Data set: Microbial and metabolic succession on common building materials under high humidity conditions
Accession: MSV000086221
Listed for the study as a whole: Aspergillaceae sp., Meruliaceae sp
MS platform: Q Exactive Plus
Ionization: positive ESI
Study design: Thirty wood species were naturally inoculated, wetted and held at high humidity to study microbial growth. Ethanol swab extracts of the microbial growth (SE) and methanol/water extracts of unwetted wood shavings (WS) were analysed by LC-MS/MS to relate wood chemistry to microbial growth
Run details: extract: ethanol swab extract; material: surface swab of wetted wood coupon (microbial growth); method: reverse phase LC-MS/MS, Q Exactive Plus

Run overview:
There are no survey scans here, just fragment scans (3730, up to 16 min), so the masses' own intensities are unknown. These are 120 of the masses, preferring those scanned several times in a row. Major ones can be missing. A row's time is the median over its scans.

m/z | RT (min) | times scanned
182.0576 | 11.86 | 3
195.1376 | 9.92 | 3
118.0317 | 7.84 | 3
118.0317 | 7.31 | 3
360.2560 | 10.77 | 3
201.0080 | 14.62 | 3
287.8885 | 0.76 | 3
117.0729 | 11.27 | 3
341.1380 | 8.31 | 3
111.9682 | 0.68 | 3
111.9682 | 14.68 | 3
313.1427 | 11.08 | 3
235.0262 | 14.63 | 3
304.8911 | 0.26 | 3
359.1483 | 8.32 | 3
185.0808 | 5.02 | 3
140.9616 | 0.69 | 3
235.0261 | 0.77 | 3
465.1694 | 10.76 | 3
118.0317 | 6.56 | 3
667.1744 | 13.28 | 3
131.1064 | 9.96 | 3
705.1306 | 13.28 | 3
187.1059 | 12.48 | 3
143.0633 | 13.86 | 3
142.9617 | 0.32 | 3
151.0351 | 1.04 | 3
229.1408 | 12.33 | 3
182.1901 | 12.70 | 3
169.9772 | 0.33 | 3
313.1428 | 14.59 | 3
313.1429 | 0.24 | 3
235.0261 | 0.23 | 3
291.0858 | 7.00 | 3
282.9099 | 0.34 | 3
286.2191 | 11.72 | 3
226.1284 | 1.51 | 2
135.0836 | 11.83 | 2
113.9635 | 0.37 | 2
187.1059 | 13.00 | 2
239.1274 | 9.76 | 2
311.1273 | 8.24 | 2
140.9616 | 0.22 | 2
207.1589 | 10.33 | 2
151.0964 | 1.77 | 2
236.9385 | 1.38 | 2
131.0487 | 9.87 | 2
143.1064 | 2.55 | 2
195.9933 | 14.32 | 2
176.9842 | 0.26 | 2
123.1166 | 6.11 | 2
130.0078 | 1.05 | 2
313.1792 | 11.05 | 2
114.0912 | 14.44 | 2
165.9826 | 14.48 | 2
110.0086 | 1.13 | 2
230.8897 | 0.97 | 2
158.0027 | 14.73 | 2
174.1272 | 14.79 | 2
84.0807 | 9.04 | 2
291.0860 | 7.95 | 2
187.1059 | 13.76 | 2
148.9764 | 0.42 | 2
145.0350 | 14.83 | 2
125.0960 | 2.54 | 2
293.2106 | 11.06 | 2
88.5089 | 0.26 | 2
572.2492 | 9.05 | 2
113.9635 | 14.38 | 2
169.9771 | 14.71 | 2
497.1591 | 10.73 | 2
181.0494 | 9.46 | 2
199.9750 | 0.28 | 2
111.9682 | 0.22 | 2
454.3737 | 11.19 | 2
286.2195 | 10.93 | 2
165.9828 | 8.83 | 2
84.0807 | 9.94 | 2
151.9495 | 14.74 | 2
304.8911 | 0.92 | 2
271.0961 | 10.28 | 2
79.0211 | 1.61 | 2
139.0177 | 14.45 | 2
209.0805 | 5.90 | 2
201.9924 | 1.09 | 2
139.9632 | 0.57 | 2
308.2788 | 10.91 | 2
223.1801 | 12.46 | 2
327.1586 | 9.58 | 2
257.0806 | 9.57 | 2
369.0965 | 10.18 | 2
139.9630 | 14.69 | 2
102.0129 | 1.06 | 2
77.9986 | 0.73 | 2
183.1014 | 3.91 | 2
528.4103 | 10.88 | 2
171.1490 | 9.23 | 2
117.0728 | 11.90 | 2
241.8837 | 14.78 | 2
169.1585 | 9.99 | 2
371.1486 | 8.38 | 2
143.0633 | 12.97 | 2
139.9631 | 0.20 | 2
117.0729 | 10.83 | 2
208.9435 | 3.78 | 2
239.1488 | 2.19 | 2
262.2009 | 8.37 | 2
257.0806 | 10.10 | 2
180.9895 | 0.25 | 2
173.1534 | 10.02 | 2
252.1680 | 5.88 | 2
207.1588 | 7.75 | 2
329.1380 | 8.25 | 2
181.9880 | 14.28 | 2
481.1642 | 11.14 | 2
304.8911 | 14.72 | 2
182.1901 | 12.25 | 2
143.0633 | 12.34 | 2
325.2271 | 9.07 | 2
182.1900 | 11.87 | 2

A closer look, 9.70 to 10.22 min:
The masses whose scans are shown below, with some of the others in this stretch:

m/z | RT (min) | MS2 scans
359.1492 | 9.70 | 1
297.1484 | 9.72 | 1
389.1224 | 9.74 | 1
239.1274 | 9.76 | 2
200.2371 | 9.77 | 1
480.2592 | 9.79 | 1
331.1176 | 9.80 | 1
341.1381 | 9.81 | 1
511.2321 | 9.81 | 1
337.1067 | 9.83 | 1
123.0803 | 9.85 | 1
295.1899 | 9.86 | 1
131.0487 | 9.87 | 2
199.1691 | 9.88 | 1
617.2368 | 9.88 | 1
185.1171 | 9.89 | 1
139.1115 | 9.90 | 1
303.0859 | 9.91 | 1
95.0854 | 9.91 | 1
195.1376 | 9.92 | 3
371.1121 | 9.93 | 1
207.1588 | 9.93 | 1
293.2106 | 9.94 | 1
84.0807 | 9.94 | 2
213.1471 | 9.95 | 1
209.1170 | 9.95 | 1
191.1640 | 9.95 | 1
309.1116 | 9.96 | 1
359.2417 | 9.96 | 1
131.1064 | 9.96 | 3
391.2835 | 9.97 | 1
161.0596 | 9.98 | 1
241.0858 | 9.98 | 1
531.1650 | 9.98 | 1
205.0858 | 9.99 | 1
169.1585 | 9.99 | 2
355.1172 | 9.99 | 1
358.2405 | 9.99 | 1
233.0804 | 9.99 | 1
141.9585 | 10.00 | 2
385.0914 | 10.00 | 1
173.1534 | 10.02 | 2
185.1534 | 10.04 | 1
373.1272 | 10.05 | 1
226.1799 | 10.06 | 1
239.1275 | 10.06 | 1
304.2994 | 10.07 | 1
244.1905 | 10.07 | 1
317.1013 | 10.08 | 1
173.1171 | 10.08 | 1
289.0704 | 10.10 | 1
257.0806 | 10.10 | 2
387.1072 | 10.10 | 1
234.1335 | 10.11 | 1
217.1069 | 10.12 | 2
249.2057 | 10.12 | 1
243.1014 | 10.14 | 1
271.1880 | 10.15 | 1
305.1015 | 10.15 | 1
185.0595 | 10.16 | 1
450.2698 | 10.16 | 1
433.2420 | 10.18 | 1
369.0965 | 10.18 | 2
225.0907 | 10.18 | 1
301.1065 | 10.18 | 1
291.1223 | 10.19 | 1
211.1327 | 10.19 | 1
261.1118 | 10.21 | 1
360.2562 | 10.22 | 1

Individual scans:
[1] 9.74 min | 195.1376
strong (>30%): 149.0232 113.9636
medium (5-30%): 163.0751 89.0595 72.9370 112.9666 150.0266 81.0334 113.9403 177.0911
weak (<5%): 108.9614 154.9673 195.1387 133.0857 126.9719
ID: Ion formula probably C12H19O2+. Much of the strong signal is not assigned to this ion.

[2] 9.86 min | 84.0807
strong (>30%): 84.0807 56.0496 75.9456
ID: Likely formula C5H9N ([M+H]+, ion C5H10N+). This scan alone may not settle the call. Estimated probability 0.89.
Chance of each structure for C5H9N [M+H]+: Pentanenitrile, CCCCC#N 0.23 | 2-Methylbutyronitrile, CCC(C)C#N 0.08 | 1-methyl-1-azaspiro[2.2]pentane, CN1CC12CC2 0.03 | something else 0.66

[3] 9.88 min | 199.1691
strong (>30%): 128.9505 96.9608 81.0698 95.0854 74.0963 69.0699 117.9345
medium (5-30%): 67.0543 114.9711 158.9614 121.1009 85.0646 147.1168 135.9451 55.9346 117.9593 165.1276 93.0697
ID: Likely formula C12H22O2 ([M+H]+, ion C12H23O2+). Much of the strong signal is not assigned to this ion.

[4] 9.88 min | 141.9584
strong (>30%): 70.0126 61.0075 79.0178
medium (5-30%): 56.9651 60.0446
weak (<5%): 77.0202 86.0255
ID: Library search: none. No formula scored well.

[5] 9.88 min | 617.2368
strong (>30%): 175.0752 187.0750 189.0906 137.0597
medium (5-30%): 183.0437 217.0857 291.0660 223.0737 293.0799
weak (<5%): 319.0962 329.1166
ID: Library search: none. Tentative formulas, best first: C27H41N2O12S+ 0.10. Fragments with one fitting formula: 137.0597 C8H9O2+.

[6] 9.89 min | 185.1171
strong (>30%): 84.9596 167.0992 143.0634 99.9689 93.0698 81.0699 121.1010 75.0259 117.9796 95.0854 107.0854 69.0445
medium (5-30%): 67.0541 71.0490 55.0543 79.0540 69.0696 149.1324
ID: Peaks explained: 121.1010 C9H13+, 107.0854 C8H11+, 95.0854 C7H11+, 93.0698 C7H9+, 81.0699 C6H9+, 67.0541 C5H7+. Likely formula C10H16O3 ([M+H]+, ion C10H17O3+). Much of the strong signal is not assigned to this ion.

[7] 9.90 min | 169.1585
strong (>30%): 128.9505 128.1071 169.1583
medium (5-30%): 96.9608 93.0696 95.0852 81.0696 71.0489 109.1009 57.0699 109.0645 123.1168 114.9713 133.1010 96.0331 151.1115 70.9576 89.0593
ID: Likely formula C11H20O ([M+H]+, ion C11H21O+). Much of the strong signal is not assigned to this ion.

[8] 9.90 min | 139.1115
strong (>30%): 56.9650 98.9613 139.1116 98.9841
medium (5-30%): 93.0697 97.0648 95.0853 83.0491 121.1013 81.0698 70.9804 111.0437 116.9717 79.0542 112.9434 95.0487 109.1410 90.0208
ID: Composition C9H15O+; not identified further. Much of the strong signal is not assigned to this ion.

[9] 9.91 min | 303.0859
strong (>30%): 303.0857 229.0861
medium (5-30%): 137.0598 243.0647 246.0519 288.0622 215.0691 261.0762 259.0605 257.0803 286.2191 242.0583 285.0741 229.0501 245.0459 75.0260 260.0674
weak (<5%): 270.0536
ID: Peaks explained: 229.0861 C14H13O3+, 137.0598 C8H9O2+. Likely formula C16H14O6 ([M+H]+, ion C16H15O6+). Estimated probability 0.86.

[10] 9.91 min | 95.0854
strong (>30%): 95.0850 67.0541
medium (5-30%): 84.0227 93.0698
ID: Composition C7H11+; not identified further. Estimated probability 0.98.

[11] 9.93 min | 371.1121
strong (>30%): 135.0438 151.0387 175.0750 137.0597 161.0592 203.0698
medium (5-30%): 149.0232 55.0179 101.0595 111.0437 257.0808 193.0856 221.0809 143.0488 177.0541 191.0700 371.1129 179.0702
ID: Composition C20H19O7+; not identified further. Estimated probability 1.00.

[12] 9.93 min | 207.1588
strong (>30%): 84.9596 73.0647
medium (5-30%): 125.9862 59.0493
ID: Likely formula C10H22O4 ([M+H]+, ion C10H23O4+). Much of the strong signal is not assigned to this ion.

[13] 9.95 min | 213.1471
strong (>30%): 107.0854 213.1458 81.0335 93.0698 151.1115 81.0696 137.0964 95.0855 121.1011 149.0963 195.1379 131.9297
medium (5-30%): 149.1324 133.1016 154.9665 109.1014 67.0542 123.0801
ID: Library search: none. No formula scored well. Fragments with one fitting formula: 151.1115 C10H15O+, 107.0854 C8H11+, 93.0698 C7H9+, 81.0696 C6H9+, 81.0335 C5H5O+.

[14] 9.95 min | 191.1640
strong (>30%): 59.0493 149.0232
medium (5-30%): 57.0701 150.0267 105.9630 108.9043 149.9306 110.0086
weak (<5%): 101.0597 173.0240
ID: Fragment formulas: 59.0493 C3H7O+, 57.0701 C4H9+. Likely formula C10H22O3 ([M+H]+, ion C10H23O3+). Estimated probability 0.95. Class: Organooxygen compounds.
Chance of each structure for C10H22O3 [M+H]+: 1-(1-butoxypropan-2-yloxy)propan-2-ol, CCCCOCC(C)OCC(C)O 0.17 | 3-(3-butoxypropoxy)propan-1-ol, CCCCOCCCOCCCO (in silico) 0.03 | something else 0.80

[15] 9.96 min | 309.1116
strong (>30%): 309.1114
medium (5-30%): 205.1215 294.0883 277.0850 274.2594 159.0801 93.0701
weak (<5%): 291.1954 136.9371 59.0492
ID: Ion formula probably C19H17O4+. Estimated probability 0.87.
Chance of each structure: 1,5-Bis(4-hydroxy-3-methoxyphenyl)-1,4-pentadien-3-one, COc1cc(C=CC(=O)C=Cc2ccc(O)c(OC)c2)ccc1O as [M+H-H2O]+ 0.12 | 12-methoxy-2,2-dimethylpyrano[2,3-b]xanthen-11-one, COc1c2c(cc3oc4ccccc4c(=O)c13)C=CC(C)(C)O2 as [M+H]+ 0.05 | 5-methoxy-2,2-dimethylpyrano[2,3-b]xanthen-11-one, COc1c2c(cc3c(=O)c4ccccc4oc13)OC(C)(C)C=C2 as [M+H]+ 0.04 | something else 0.79

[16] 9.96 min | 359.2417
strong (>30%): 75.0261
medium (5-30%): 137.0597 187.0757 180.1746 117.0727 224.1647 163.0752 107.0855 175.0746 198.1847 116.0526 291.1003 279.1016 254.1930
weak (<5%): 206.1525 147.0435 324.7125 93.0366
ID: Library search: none. No formula scored well. Fragments with one fitting formula: 137.0597 C8H9O2+, 107.0855 C8H11+.

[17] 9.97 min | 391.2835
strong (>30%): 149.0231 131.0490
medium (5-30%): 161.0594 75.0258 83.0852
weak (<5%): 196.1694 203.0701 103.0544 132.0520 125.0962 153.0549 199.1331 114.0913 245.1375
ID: Assigned ions: 149.0231 C8H5O3+, 131.0490 C9H7O+. Likely formula C24H38O4 ([M+H]+, ion C24H39O4+). Estimated probability 0.85. Class: Benzene and substituted derivatives.
Chance of each structure for C24H38O4 [M+H]+: Diisooctyl phthalate, CC(C)CCCCCOC(=O)c1ccccc1C(=O)OCCCCCC(C)C 0.04 | Dioctyl Phthalate, CCCCCCCCOC(=O)c1ccccc1C(=O)OCCCCCCCC 0.04 | Di-n-2-propylpentylphthalate, CCCC(CCC)COC(=O)c1ccccc1C(=O)OCC(CCC)CCC 0.04 | something else 0.88

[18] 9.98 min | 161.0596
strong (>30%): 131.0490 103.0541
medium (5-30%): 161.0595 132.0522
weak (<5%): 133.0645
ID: Composition C10H9O2+; not identified further. Estimated probability 1.00.

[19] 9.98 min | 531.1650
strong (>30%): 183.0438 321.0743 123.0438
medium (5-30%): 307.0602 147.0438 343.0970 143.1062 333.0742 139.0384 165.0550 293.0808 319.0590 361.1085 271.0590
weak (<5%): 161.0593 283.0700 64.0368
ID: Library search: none. Tentative formulas, best first: C30H27O9+ 0.82. Fragments with one fitting formula: 143.1062 C8H15O2+, 123.0438 C7H7O2+.

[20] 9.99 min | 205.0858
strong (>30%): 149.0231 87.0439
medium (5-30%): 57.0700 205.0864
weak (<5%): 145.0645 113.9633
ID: Composition C12H13O3+; not identified further. Estimated probability 1.00.

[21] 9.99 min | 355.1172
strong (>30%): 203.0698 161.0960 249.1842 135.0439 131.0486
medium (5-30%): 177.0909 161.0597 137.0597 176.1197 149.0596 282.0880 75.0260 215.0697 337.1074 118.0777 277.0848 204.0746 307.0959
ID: Assigned product ions: 203.0698 C12H11O3+, 161.0960 C11H13O+. Likely formula C20H18O6 ([M+H]+, ion C20H19O6+). Estimated probability 0.81.

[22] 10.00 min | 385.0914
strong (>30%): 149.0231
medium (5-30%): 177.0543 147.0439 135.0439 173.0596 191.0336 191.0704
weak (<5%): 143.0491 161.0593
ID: Likely formula C20H16O8 ([M+H]+, ion C20H17O8+). Estimated probability 0.91.

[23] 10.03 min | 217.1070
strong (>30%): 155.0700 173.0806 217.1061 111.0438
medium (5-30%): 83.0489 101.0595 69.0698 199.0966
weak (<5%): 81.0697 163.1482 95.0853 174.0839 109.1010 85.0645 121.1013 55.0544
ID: Peaks explained: 173.0806 C8H13O4+, 155.0700 C8H11O3+. Composition C10H17O5+; not identified further. Estimated probability 0.93.

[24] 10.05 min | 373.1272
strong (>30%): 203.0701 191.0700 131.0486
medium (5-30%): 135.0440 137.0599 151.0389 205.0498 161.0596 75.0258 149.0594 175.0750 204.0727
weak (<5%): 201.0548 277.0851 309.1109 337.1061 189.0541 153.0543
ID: Peaks explained: 203.0701 C12H11O3+, 191.0700 C11H11O3+. Likely formula C20H20O7 ([M+H]+, ion C20H21O7+). Estimated probability 0.79.

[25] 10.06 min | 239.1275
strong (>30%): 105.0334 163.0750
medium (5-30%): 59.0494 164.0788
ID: Likely formula C13H18O4 ([M+H]+, ion C13H19O4+). Estimated probability 0.98. Class: Benzene and substituted derivatives.

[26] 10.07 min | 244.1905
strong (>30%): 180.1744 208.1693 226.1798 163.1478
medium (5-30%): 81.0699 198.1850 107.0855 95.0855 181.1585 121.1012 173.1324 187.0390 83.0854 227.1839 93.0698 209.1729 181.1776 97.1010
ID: Likely formula C13H25NO3 ([M+H]+, ion C13H26NO3+). Estimated probability 0.97. Class: Fatty Acyls.
Chance of each structure for C13H25NO3 [M+H]+: 13-amino-13-oxotridecanoic acid, NC(=O)CCCCCCCCCCCC(=O)O (in silico) 0.21 | something else 0.79

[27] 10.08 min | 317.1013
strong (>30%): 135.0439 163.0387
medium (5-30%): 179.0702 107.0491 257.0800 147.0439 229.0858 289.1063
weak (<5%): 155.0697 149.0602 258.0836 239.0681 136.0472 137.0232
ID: Likely formula C17H16O6 ([M+H]+, ion C17H17O6+). Estimated probability 0.93.
Chance of each structure for C17H16O6 [M+H]+: COc1cc(C2COc3cc(O)ccc3C2=O)cc(OC)c1O 0.10 | violanone, COc1ccc(C2COc3cc(O)ccc3C2=O)c(OC)c1O 0.09 | COc1cc(C2COc3cc(O)ccc3C2=O)cc(O)c1OC (in silico) 0.08 | something else 0.73

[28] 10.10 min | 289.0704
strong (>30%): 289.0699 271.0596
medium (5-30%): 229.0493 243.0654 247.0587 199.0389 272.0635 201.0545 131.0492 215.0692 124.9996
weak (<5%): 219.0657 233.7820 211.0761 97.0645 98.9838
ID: Likely formula C15H12O6 ([M+H]+, ion C15H13O6+). Estimated probability 0.95.

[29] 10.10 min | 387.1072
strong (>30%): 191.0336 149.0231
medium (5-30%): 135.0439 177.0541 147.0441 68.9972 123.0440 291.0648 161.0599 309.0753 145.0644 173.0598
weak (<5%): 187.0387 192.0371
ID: Composition C20H19O8+; not identified further. Estimated probability 1.00.

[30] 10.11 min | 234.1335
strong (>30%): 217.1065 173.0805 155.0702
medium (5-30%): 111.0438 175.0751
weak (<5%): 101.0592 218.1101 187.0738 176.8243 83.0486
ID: Assigned ions: 217.1065 C10H17O5+, 173.0805 C8H13O4+, 155.0702 C8H11O3+, 111.0438 C6H7O2+, 101.0592 C5H9O2+. Composition C10H20NO5+; not identified further. Estimated probability 1.00.

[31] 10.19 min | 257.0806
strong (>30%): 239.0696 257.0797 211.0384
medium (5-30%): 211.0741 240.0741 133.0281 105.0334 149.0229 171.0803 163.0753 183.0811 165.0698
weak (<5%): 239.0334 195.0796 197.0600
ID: Likely formula C15H12O4 ([M+H]+, ion C15H13O4+). Estimated probability 0.84.

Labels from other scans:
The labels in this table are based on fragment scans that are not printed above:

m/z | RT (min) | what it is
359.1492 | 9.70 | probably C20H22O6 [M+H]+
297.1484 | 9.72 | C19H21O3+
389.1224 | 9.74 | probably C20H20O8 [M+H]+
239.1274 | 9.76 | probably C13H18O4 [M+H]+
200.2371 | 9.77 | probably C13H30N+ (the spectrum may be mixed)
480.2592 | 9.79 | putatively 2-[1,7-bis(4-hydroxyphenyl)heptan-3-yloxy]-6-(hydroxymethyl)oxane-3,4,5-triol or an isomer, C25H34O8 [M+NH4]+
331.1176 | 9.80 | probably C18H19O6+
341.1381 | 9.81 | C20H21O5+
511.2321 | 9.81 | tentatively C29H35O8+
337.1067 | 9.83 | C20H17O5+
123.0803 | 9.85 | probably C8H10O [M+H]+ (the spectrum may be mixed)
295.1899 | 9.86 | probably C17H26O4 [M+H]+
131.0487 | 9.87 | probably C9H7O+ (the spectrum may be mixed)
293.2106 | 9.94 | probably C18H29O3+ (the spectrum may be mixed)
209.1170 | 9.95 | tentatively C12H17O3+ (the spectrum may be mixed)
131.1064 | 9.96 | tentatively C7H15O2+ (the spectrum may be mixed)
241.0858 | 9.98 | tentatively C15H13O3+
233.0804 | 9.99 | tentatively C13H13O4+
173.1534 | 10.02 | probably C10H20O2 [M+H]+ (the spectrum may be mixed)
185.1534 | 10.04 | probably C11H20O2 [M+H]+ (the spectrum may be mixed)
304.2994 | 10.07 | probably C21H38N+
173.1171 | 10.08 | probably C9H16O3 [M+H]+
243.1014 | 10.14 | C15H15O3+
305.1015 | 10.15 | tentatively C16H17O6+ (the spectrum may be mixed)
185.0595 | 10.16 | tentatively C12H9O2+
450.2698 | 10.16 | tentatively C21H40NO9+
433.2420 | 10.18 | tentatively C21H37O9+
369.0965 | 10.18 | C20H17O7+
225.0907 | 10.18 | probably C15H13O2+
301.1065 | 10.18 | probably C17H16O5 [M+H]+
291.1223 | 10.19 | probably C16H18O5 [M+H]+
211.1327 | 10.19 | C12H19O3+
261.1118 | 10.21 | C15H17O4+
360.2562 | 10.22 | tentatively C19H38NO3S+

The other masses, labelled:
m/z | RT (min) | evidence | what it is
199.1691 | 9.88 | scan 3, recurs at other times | probably C12H22O2 [M+H]+ (the spectrum may be mixed) (perhaps background, or a peak's tail)
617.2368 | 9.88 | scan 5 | no label
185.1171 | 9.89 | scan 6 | probably C10H16O3 [M+H]+ (the spectrum may be mixed)
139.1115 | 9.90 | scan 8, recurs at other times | probably C9H15O+ (the spectrum may be mixed) (perhaps background, or a peak's tail)
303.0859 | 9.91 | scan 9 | probably C16H14O6 [M+H]+
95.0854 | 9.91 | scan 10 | C7H11+
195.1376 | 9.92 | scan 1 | tentatively C12H19O2+ (the spectrum may be mixed)
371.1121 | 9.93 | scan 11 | C20H19O7+
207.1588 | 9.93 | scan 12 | probably C10H22O4 [M+H]+ (the spectrum may be mixed)
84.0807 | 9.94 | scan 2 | probably C5H9N [M+H]+
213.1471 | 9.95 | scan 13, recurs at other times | no label (perhaps background, or a peak's tail)
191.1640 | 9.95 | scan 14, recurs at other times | probably C10H22O3 [M+H]+ (perhaps background, or a peak's tail)
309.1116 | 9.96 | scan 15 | tentatively C19H17O4+
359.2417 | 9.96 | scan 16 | no label
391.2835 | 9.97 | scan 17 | probably C24H38O4 [M+H]+
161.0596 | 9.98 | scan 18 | C10H9O2+
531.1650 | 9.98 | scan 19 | no label
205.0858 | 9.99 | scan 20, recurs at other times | C12H13O3+ (perhaps background, or a peak's tail)
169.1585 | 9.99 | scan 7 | probably C11H20O [M+H]+ (the spectrum may be mixed)
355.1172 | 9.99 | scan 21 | probably C20H18O6 [M+H]+
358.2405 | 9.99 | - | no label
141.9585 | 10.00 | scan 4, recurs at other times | no label (perhaps background, or a peak's tail)
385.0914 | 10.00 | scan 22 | probably C20H16O8 [M+H]+
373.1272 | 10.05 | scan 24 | probably C20H20O7 [M+H]+
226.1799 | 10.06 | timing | probably [M+H-H2O]+ of the molecule that gives 244.1905 (C13H25NO3)
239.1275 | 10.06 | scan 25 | probably C13H18O4 [M+H]+
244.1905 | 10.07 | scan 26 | probably C13H25NO3 [M+H]+
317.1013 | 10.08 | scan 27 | probably C17H16O6 [M+H]+
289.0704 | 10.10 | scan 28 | probably C15H12O6 [M+H]+
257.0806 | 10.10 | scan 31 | probably C15H12O4 [M+H]+
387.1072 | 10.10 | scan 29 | C20H19O8+
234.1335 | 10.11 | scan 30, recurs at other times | C10H20NO5+ (perhaps background, or a peak's tail)
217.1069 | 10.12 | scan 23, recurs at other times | C10H17O5+ (perhaps background, or a peak's tail)
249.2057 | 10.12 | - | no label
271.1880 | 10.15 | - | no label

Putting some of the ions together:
- At 10.07 min, 2 masses probably come from one molecule, C13H25NO3: 244.1905 [M+H]+ and 226.1799 [M+H-H2O]+.